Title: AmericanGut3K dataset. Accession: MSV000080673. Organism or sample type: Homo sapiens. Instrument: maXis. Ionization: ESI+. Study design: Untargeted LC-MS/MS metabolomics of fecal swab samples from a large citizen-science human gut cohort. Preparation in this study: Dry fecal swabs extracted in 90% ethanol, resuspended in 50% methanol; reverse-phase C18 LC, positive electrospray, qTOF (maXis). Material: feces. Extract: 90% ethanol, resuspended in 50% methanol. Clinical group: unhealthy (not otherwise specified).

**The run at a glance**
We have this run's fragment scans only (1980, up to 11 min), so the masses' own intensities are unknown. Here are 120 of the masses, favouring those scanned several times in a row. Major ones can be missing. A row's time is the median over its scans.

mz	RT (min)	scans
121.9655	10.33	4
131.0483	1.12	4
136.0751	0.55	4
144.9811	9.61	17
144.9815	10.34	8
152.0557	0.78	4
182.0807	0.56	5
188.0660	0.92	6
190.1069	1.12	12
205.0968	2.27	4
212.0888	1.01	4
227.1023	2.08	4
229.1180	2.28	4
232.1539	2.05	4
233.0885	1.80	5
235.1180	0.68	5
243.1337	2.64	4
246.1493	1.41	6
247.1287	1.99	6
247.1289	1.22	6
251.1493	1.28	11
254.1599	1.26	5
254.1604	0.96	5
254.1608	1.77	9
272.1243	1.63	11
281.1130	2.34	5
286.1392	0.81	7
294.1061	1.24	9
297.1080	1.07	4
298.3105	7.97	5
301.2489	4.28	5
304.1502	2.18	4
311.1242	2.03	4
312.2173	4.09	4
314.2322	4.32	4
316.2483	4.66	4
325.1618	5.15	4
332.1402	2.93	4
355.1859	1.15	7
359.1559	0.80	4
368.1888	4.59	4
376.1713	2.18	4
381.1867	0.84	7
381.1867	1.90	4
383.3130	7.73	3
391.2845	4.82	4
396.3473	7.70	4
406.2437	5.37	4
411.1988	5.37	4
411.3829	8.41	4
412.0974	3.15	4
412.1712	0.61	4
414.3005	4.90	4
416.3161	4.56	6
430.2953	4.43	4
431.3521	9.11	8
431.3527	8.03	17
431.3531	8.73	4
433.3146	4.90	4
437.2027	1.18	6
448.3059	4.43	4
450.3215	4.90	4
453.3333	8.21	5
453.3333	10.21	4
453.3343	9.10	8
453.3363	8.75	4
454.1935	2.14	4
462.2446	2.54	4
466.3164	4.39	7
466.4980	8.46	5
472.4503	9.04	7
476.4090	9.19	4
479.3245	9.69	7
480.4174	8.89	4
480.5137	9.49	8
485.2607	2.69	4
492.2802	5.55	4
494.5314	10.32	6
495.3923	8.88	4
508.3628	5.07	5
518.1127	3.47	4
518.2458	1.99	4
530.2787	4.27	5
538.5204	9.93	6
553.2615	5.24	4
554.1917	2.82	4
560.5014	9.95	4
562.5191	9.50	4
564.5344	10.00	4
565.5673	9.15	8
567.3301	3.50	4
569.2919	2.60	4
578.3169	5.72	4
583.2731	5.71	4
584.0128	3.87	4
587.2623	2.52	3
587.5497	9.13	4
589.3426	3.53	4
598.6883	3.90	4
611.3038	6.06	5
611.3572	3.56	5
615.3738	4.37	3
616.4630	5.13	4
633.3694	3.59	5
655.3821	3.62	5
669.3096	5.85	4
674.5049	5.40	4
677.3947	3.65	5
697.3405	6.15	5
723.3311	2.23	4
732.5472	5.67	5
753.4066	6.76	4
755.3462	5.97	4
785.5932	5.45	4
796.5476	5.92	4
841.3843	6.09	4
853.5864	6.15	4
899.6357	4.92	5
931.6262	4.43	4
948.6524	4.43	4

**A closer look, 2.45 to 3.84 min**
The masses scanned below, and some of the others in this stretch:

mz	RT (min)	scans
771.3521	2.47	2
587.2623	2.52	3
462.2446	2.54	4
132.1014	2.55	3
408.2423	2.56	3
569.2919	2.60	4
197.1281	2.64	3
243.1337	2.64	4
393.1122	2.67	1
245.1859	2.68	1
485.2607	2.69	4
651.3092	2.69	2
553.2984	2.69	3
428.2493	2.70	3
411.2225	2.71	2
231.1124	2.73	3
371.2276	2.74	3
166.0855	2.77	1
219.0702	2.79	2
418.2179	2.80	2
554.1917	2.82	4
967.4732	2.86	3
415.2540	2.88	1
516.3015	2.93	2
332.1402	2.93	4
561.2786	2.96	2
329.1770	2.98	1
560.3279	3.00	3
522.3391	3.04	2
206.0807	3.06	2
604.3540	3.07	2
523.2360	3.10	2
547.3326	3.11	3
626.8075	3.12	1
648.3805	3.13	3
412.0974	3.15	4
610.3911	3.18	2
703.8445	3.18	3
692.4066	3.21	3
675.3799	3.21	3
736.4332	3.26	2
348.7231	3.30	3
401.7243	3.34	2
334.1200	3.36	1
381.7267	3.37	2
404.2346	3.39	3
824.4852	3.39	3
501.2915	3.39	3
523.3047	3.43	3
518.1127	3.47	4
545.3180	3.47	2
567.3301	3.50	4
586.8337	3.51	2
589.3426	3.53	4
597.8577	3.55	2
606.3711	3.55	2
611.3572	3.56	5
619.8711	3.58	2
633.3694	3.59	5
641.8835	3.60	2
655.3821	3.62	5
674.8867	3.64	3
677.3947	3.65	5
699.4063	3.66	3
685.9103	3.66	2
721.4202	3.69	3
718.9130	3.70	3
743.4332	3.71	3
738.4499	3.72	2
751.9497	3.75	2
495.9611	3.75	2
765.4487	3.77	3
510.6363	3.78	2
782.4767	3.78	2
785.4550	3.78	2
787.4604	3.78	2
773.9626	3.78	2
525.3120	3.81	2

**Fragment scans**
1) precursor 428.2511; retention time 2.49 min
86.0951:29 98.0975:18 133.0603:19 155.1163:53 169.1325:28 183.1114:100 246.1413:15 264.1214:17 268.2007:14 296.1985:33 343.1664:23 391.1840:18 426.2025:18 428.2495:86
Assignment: C19H34N5O6+; most likely C19H33N5O6 as [M+H]+. No structure assigned. Likely class: Carboxylic acids and derivatives.
Peak formulas, by exact mass:
- 428.2495 C19H34N5O6+ (precursor)
- 268.2007 C14H26N3O2+
- 264.1214 C14H18NO4+
- 183.1114 C9H15N2O2+
- 169.1325 C9H17N2O+
- 155.1163 C8H15N2O+
- 133.0603 C4H9N2O3+
- 86.0951 C5H12N+

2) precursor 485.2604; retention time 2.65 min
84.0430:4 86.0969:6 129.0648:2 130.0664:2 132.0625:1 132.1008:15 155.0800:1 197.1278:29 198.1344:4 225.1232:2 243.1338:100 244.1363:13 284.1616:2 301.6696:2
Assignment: Tentative composition C22H37N4O8+.
Peak formulas, by exact mass:
- 243.1338 C11H19N2O4+
- 197.1278 C10H17N2O2+
- 132.1008 C6H14NO2+
- 86.0969 C5H12N+

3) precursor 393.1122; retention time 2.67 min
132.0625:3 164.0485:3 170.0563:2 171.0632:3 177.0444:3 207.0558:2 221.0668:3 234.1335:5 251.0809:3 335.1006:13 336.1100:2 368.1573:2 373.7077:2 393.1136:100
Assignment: Unknown.

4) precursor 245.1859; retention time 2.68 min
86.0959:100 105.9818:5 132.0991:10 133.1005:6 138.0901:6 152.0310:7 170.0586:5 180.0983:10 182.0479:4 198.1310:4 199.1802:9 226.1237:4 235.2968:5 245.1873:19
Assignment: C12H25N2O3+; most likely C12H24N2O3 as [M+H]+. No structure assigned. Likely class: Carboxylic acids and derivatives.
Peak formulas, by exact mass:
- 245.1873 C12H25N2O3+ (precursor)
- 199.1802 C11H23N2O+ (CH2O2 lost)
- 133.1005 C10H13+
- 86.0959 C5H12N+
Chance of each structure for C12H24N2O3 [M+H]+:
- 0.26 Leucylleucine, CC(C)CC(N)C(=O)NC(CC(C)C)C(=O)O
- 0.13 H-Leu-Ile-OH, CCC(C)C(NC(=O)C(N)CC(C)C)C(=O)O
- 0.05 H-Ile-Leu-OH, CCC(C)C(N)C(=O)NC(CC(C)C)C(=O)O
- 0.04 Isoleucylisoleucine, CCC(C)C(N)C(=O)NC(C(=O)O)C(C)CC
- 0.52 none of these

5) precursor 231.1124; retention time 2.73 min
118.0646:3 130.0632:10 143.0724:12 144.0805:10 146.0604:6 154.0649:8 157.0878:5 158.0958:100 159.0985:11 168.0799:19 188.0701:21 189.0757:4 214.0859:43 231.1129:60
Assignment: [M+H]+ of Tetrahydroharman-3-carboxylic acid (C13H14N2O2); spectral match. CC1NC(C(=O)O)Cc2c1[nH]c1ccccc21.
Peak formulas, by exact mass:
- 231.1129 C13H15N2O2+ (precursor)
- 214.0859 C13H12NO2+ (NH3 lost)
- 188.0701 C11H10NO2+ (C2H5N lost)
- 168.0799 C12H10N+ (CH5NO2 lost)
- 158.0958 C11H12N+ (C2H3NO2 lost)
- 154.0649 C11H8N+ (C2H7NO2 lost)
- 144.0805 C10H10N+ (C3H5NO2 lost)
- 143.0724 C10H9N+•
- 118.0646 C8H8N+

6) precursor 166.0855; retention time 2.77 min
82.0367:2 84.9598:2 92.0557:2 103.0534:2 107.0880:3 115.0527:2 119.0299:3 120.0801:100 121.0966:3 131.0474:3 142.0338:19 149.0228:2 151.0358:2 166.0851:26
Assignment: Ion formula C9H12NO2+; adduct and structure open. May be an in-source fragment.
Peak formulas, by exact mass:
- 166.0851 C9H12NO2+ (precursor)
- 120.0801 C8H10N+ (CH2O2 lost)

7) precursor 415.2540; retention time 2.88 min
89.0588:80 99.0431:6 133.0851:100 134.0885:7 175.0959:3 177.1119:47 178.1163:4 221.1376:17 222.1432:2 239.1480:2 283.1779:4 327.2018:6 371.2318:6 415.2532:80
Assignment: [M+H]+, C18H38O10, OCCOCCOCCOCCOCCOCCOCCOCCOCCO, Nonaethylene glycol [level 2]. (Organic oxygen compounds > Organooxygen compounds).
Peak formulas, by exact mass:
- 415.2532 C18H39O10+ (precursor)
- 327.2018 C14H31O8+ (C4H8O2 lost)
- 239.1480 C10H23O6+
- 221.1376 C10H21O5+
- 177.1119 C8H17O4+
- 175.0959 C8H15O4+
- 133.0851 C6H13O3+
- 89.0588 C4H9O2+

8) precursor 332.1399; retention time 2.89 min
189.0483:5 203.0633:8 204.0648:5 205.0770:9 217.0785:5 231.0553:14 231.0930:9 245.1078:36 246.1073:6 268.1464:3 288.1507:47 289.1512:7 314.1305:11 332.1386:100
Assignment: C17H19FN3O3+; most likely C17H18FN3O3 as [M+H]+. No structure assigned. Likely class: Quinolines and derivatives.
Peak formulas, by exact mass:
- 332.1386 C17H19FN3O3+ (precursor)
- 288.1507 C16H19FN3O+ (CO2 lost)
- 245.1078 C14H14FN2O+ (C3H5NO2 lost)
- 231.0930 C13H12FN2O+
- 231.0553 C12H8FN2O2+
- 205.0770 C11H10FN2O+
- 204.0648 C11H10NO3+

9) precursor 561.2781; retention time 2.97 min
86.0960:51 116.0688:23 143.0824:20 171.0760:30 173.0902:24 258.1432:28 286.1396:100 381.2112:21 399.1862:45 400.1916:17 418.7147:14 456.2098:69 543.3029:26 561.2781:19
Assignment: Losses from the precursor: C6H12O6 to 381.2112. By mass alone: 86.0960 C5H12N+.

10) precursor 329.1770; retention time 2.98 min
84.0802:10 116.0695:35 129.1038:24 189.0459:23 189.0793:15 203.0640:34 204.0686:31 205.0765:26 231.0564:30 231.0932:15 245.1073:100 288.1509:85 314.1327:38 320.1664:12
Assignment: By mass alone: 116.0695 C5H10NO2+, 84.0802 C5H10N+.

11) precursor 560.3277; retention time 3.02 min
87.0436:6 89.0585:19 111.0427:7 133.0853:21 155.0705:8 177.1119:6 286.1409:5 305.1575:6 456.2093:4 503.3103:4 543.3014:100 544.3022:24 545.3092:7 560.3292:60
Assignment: Tentative formulas, best first: C28H47N3NaO7+ 0.12. Losses from the precursor: NH3 to 543.3014. By mass alone: 155.0705 C8H11O3+, 89.0585 C4H9O2+, 87.0436 C4H7O2+.

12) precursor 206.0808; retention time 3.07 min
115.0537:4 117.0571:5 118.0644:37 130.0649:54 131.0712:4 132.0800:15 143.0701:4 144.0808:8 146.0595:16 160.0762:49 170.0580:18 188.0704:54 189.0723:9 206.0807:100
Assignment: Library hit: Indolelactic acid; C11H11NO3; [M+H]+; O=C(O)C(O)Cc1c[nH]c2ccccc12. (Organoheterocyclic compounds / Indoles and derivatives).
Peak formulas, by exact mass:
- 206.0807 C11H12NO3+ (precursor)
- 188.0704 C11H10NO2+ (H2O lost)
- 146.0595 C9H8NO+ (C2H4O2 lost)
- 144.0808 C10H10N+ (CH2O3 lost)
- 132.0800 C9H10N+ (C2H2O3 lost)
- 130.0649 C9H8N+ indolylmethyl (quinolinium)
- 118.0644 C8H8N+ (C3H4O3 lost)
- 115.0537 C9H7+ (C2H5NO3 lost)

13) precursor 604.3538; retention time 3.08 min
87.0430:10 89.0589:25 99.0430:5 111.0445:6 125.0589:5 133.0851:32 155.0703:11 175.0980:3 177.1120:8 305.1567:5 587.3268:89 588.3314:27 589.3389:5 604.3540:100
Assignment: C26H54NO14+; most likely C26H50O14 as [M+NH4]+. No structure assigned.
Peak formulas, by exact mass:
- 604.3540 C26H54NO14+ (precursor)
- 587.3268 C26H51O14+ (NH3 lost)
- 305.1567 C14H25O7+
- 177.1120 C8H17O4+
- 155.0703 C8H11O3+
- 133.0851 C6H13O3+
- 125.0589 C7H9O2+
- 111.0445 C6H7O2+
- 99.0430 C5H7O2+
- 89.0589 C4H9O2+
- 87.0430 C4H7O2+

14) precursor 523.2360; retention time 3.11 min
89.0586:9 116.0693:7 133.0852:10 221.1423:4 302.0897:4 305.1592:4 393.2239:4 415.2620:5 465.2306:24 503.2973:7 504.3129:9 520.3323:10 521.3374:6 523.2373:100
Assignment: By mass alone: 116.0693 C5H10NO2+, 89.0586 C4H9O2+.

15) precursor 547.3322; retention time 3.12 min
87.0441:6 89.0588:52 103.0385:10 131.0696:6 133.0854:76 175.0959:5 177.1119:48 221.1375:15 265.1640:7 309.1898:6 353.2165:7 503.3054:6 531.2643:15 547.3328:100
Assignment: Ion formula C24H51O13+; adduct and structure open. Likely class: Organooxygen compounds.
Peak formulas, by exact mass:
- 547.3328 C24H51O13+ (precursor)
- 503.3054 C22H47O12+ (C2H4O lost)
- 353.2165 C16H33O8+
- 309.1898 C14H29O7+
- 265.1640 C12H25O6+
- 221.1375 C10H21O5+
- 177.1119 C8H17O4+
- 175.0959 C8H15O4+
- 133.0854 C6H13O3+
- 131.0696 C6H11O3+
- 103.0385 C4H7O3+
- 89.0588 C4H9O2+
- 87.0441 C4H7O2+

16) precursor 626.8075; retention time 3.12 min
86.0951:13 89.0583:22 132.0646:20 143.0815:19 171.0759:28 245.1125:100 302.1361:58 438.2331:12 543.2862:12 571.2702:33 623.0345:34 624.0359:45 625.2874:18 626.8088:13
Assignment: By mass alone: 132.0646 C5H10NO3+, 89.0583 C4H9O2+, 86.0951 C5H12N+.

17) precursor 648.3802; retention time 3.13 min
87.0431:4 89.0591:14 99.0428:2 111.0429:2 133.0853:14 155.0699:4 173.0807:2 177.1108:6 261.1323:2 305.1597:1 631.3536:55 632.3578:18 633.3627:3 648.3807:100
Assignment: C28H58NO15+; most likely C28H54O15 as [M+NH4]+. No structure assigned.
Peak formulas, by exact mass:
- 648.3807 C28H58NO15+ (precursor)
- 631.3536 C28H55O15+ (NH3 lost)
- 177.1108 C8H17O4+
- 155.0699 C8H11O3+
- 133.0853 C6H13O3+
- 111.0429 C6H7O2+
- 99.0428 C5H7O2+
- 89.0591 C4H9O2+
- 87.0431 C4H7O2+
Chance of each structure for C28H54O15 [M+NH4]+:
- 0.08 OCCOCCOCCOCCOCCOCCOC1COC2C(OCCOCCOCCOCCOCCO)COC12 (in silico)
- 0.05 O=C(O)CCCCC(=O)OCCOCCOCCOCCOCCOCCOCCOCCOCCOCCOCCO
- 0.87 none of these

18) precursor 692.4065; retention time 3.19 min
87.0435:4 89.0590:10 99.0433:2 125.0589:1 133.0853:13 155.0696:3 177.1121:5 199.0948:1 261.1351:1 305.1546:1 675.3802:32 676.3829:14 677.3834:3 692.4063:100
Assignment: C30H62NO16+; most likely C30H58O16 as [M+NH4]+. No structure assigned.
Peak formulas, by exact mass:
- 692.4063 C30H62NO16+ (precursor)
- 675.3802 C30H59O16+ (NH3 lost)
- 199.0948 C10H15O4+
- 177.1121 C8H17O4+
- 155.0696 C8H11O3+
- 133.0853 C6H13O3+
- 125.0589 C7H9O2+
- 99.0433 C5H7O2+
- 89.0590 C4H9O2+
- 87.0435 C4H7O2+
Chance of each structure for C30H58O16 [M+NH4]+:
- 0.08 OCCOCCOCCOCCOCCOCCOC1COC2C(OCCOCCOCCOCCOCCOCCO)COC12 (in silico)
- 0.04 O=C(O)CCCCC(=O)OCCOCCOCCOCCOCCOCCOCCOCCOCCOCCOCCOCCO
- 0.03 O=C(CCCCC(=O)OCCOCCOCCOCCOCCOCCO)OCCOCCOCCOCCOCCOCCO (in silico)
- 0.85 none of these

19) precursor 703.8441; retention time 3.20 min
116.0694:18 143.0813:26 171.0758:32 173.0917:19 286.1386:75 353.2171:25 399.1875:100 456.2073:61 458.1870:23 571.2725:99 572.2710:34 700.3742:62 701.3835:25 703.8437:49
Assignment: By mass alone: 116.0694 C5H10NO2+.

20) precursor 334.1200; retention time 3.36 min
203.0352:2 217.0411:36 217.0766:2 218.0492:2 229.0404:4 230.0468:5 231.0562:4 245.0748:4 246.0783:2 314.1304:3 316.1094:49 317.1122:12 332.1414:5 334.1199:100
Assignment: C16H17FN3O4+; most likely C16H16FN3O4 as [M+H]+. No structure assigned. Likely class: Quinolines and derivatives.
Peak formulas, by exact mass:
- 334.1199 C16H17FN3O4+ (precursor)
- 316.1094 C16H15FN3O3+ (H2O lost)
- 231.0562 C12H8FN2O2+
- 229.0404 C12H6FN2O2+
- 217.0411 C11H6FN2O2+
Chance of each structure for C16H16FN3O4 [M+H]+:
- 0.17 O=CNCCNc1cc2c(cc1F)c(=O)c(C(=O)O)cn2C1CC1 (in silico)
- 0.08 CC1COc2c(N3CC(N)C3)c(F)cc3c(=O)c(C(=O)O)cn1c23
- 0.75 none of these

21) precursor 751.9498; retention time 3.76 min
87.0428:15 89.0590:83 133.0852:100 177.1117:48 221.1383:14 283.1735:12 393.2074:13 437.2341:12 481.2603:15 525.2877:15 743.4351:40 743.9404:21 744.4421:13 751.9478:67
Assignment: By mass alone: 89.0590 C4H9O2+, 87.0428 C4H7O2+.

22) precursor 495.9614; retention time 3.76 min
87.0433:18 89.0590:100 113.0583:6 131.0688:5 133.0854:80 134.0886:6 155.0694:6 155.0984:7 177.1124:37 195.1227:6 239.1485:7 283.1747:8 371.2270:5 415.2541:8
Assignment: By mass alone: 89.0590 C4H9O2+, 87.0433 C4H7O2+.

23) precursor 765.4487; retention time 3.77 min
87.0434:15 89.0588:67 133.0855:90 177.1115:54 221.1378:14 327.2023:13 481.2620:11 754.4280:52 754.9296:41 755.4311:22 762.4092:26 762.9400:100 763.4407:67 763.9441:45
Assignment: By mass alone: 133.0855 C6H13O3+, 89.0588 C4H9O2+, 87.0434 C4H7O2+.

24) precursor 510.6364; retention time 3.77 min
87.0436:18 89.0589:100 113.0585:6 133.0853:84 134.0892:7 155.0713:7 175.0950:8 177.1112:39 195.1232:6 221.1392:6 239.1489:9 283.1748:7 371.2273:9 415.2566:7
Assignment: By mass alone: 89.0589 C4H9O2+, 87.0436 C4H7O2+.

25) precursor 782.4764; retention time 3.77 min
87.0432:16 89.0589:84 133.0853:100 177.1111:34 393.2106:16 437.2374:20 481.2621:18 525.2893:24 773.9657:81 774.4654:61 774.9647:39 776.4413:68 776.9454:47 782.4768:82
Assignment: By mass alone: 89.0589 C4H9O2+, 87.0432 C4H7O2+.

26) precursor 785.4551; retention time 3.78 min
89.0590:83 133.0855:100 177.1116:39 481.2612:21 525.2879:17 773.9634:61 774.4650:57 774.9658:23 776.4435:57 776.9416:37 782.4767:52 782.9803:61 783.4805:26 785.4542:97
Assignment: By mass alone: 133.0855 C6H13O3+, 89.0590 C4H9O2+.

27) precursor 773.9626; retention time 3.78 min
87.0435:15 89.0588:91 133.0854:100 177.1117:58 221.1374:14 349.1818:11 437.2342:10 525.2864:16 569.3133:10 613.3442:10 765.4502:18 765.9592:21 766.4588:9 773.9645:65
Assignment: By mass alone: 89.0588 C4H9O2+, 87.0435 C4H7O2+.

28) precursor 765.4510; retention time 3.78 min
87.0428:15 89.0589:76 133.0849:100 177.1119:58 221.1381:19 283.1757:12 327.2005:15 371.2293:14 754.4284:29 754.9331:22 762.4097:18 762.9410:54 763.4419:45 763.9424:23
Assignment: By mass alone: 89.0589 C4H9O2+, 87.0428 C4H7O2+.

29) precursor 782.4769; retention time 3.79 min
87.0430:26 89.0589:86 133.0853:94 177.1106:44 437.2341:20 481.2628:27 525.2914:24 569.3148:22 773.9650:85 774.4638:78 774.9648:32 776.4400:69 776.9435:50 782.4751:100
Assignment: By mass alone: 89.0589 C4H9O2+, 87.0430 C4H7O2+.

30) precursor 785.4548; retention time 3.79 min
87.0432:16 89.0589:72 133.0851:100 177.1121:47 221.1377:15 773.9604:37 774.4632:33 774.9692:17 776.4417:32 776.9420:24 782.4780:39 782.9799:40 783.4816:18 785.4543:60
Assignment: By mass alone: 89.0589 C4H9O2+, 87.0432 C4H7O2+.

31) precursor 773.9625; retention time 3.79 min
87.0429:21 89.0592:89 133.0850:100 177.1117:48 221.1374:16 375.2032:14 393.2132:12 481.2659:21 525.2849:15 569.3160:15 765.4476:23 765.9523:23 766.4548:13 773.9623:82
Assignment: By mass alone: 89.0592 C4H9O2+, 87.0429 C4H7O2+.

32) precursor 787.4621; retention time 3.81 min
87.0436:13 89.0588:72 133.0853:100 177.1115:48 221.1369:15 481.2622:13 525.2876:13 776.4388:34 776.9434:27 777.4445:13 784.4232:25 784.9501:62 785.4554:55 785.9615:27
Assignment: By mass alone: 89.0588 C4H9O2+, 87.0436 C4H7O2+.

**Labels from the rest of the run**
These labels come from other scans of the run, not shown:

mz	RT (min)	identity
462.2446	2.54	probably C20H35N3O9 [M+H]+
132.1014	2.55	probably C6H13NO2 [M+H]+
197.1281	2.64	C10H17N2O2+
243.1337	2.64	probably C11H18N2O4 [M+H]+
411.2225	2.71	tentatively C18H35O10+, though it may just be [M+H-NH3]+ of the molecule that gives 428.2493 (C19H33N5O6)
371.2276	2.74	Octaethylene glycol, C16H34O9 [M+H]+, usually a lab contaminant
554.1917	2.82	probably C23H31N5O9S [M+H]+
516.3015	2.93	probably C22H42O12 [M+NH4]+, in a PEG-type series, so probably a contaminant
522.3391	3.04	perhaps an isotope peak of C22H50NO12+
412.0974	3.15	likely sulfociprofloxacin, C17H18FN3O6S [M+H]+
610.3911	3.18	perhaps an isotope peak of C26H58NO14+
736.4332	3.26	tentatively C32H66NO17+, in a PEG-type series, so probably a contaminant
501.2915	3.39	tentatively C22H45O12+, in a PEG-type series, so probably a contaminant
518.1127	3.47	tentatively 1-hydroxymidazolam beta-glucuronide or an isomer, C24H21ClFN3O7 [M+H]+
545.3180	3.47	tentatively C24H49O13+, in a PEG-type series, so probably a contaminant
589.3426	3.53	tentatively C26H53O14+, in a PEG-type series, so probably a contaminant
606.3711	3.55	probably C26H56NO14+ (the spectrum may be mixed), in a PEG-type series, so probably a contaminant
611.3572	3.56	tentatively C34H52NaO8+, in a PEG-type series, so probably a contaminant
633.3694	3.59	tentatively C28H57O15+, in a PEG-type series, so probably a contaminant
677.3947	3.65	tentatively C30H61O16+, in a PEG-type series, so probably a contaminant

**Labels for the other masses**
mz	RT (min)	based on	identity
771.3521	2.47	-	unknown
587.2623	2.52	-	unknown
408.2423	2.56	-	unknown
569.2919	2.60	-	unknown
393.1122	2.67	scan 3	unknown
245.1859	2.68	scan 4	probably C12H24N2O3 [M+H]+
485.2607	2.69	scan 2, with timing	probably [2M+H]+ of the molecule that gives 243.1337 (C11H18N2O4)
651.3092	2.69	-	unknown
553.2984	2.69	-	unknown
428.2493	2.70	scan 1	probably C19H33N5O6 [M+H]+
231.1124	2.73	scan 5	putatively Tetrahydroharman-3-carboxylic acid, C13H14N2O2 [M+H]+
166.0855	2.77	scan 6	C9H12NO2+
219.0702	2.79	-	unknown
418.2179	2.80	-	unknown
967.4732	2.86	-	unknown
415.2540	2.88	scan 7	putatively Nonaethylene glycol, C18H38O10 [M+H]+, usually a lab contaminant
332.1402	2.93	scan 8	probably C17H18FN3O3 [M+H]+
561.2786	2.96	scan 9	unknown
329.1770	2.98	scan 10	unknown
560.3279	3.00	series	likely an ethoxylated polymer, in a series with steps of C2H4O
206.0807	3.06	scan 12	putatively Indolelactic acid, C11H11NO3 [M+H]+
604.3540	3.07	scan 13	probably C26H50O14 [M+NH4]+, in a PEG-type series, so probably a contaminant
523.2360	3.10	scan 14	unknown
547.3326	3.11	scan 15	C24H51O13+
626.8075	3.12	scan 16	unknown
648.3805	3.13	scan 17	probably C28H54O15 [M+NH4]+, in a PEG-type series, so probably a contaminant
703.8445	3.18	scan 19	unknown
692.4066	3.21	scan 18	probably C30H58O16 [M+NH4]+, in a PEG-type series, so probably a contaminant
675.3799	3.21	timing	probably [M+H]+ of the molecule that gives 692.4066 (C30H58O16), in a PEG-type series, so probably a contaminant
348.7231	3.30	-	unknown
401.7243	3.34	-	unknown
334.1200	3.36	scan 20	probably C16H16FN3O4 [M+H]+
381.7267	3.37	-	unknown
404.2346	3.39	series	likely an ethoxylated polymer, in a series with steps of C2H4O
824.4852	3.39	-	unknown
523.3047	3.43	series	likely an ethoxylated polymer, in a series with steps of C2H4O
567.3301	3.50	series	likely an ethoxylated polymer, in a series with steps of C2H4O
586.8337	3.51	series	likely an ethoxylated polymer, in a series with steps of C2H4O
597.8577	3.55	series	likely an ethoxylated polymer, in a series with steps of C2H4O
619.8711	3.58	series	likely an ethoxylated polymer, in a series with steps of C2H4O
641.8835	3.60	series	likely an ethoxylated polymer, in a series with steps of C2H4O
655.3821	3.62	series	likely an ethoxylated polymer, in a series with steps of C2H4O
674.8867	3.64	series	likely an ethoxylated polymer, in a series with steps of C2H4O
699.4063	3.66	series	likely an ethoxylated polymer, in a series with steps of C2H4O
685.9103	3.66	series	likely an ethoxylated polymer, in a series with steps of C2H4O
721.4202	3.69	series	likely an ethoxylated polymer, in a series with steps of C2H4O
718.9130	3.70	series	likely an ethoxylated polymer, in a series with steps of C2H4O
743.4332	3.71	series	likely an ethoxylated polymer, in a series with steps of C2H4O
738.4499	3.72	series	likely an ethoxylated polymer, in a series with steps of C2H4O
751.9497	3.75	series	likely an ethoxylated polymer, in a series with steps of C2H4O
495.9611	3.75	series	likely an ethoxylated polymer, in a series with steps of C2H4O
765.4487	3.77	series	likely an ethoxylated polymer, in a series with steps of C2H4O
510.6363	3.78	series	likely an ethoxylated polymer, in a series with steps of C2H4O
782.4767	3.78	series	likely an ethoxylated polymer, in a series with steps of C2H4O
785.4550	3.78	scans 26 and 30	unknown
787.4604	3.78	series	likely an ethoxylated polymer, in a series with steps of C2H4O
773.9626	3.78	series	likely an ethoxylated polymer, in a series with steps of C2H4O
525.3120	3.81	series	likely an ethoxylated polymer, in a series with steps of C2H4O

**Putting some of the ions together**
- At 2.64 min, 2 masses probably come from one molecule, C11H18N2O4: 243.1337 [M+H]+ and 485.2607 [2M+H]+.
- At 3.21 min, 2 masses probably come from one molecule, C30H58O16, in a PEG-type series, so probably a contaminant: 692.4066 [M+NH4]+ and 675.3799 [M+H]+.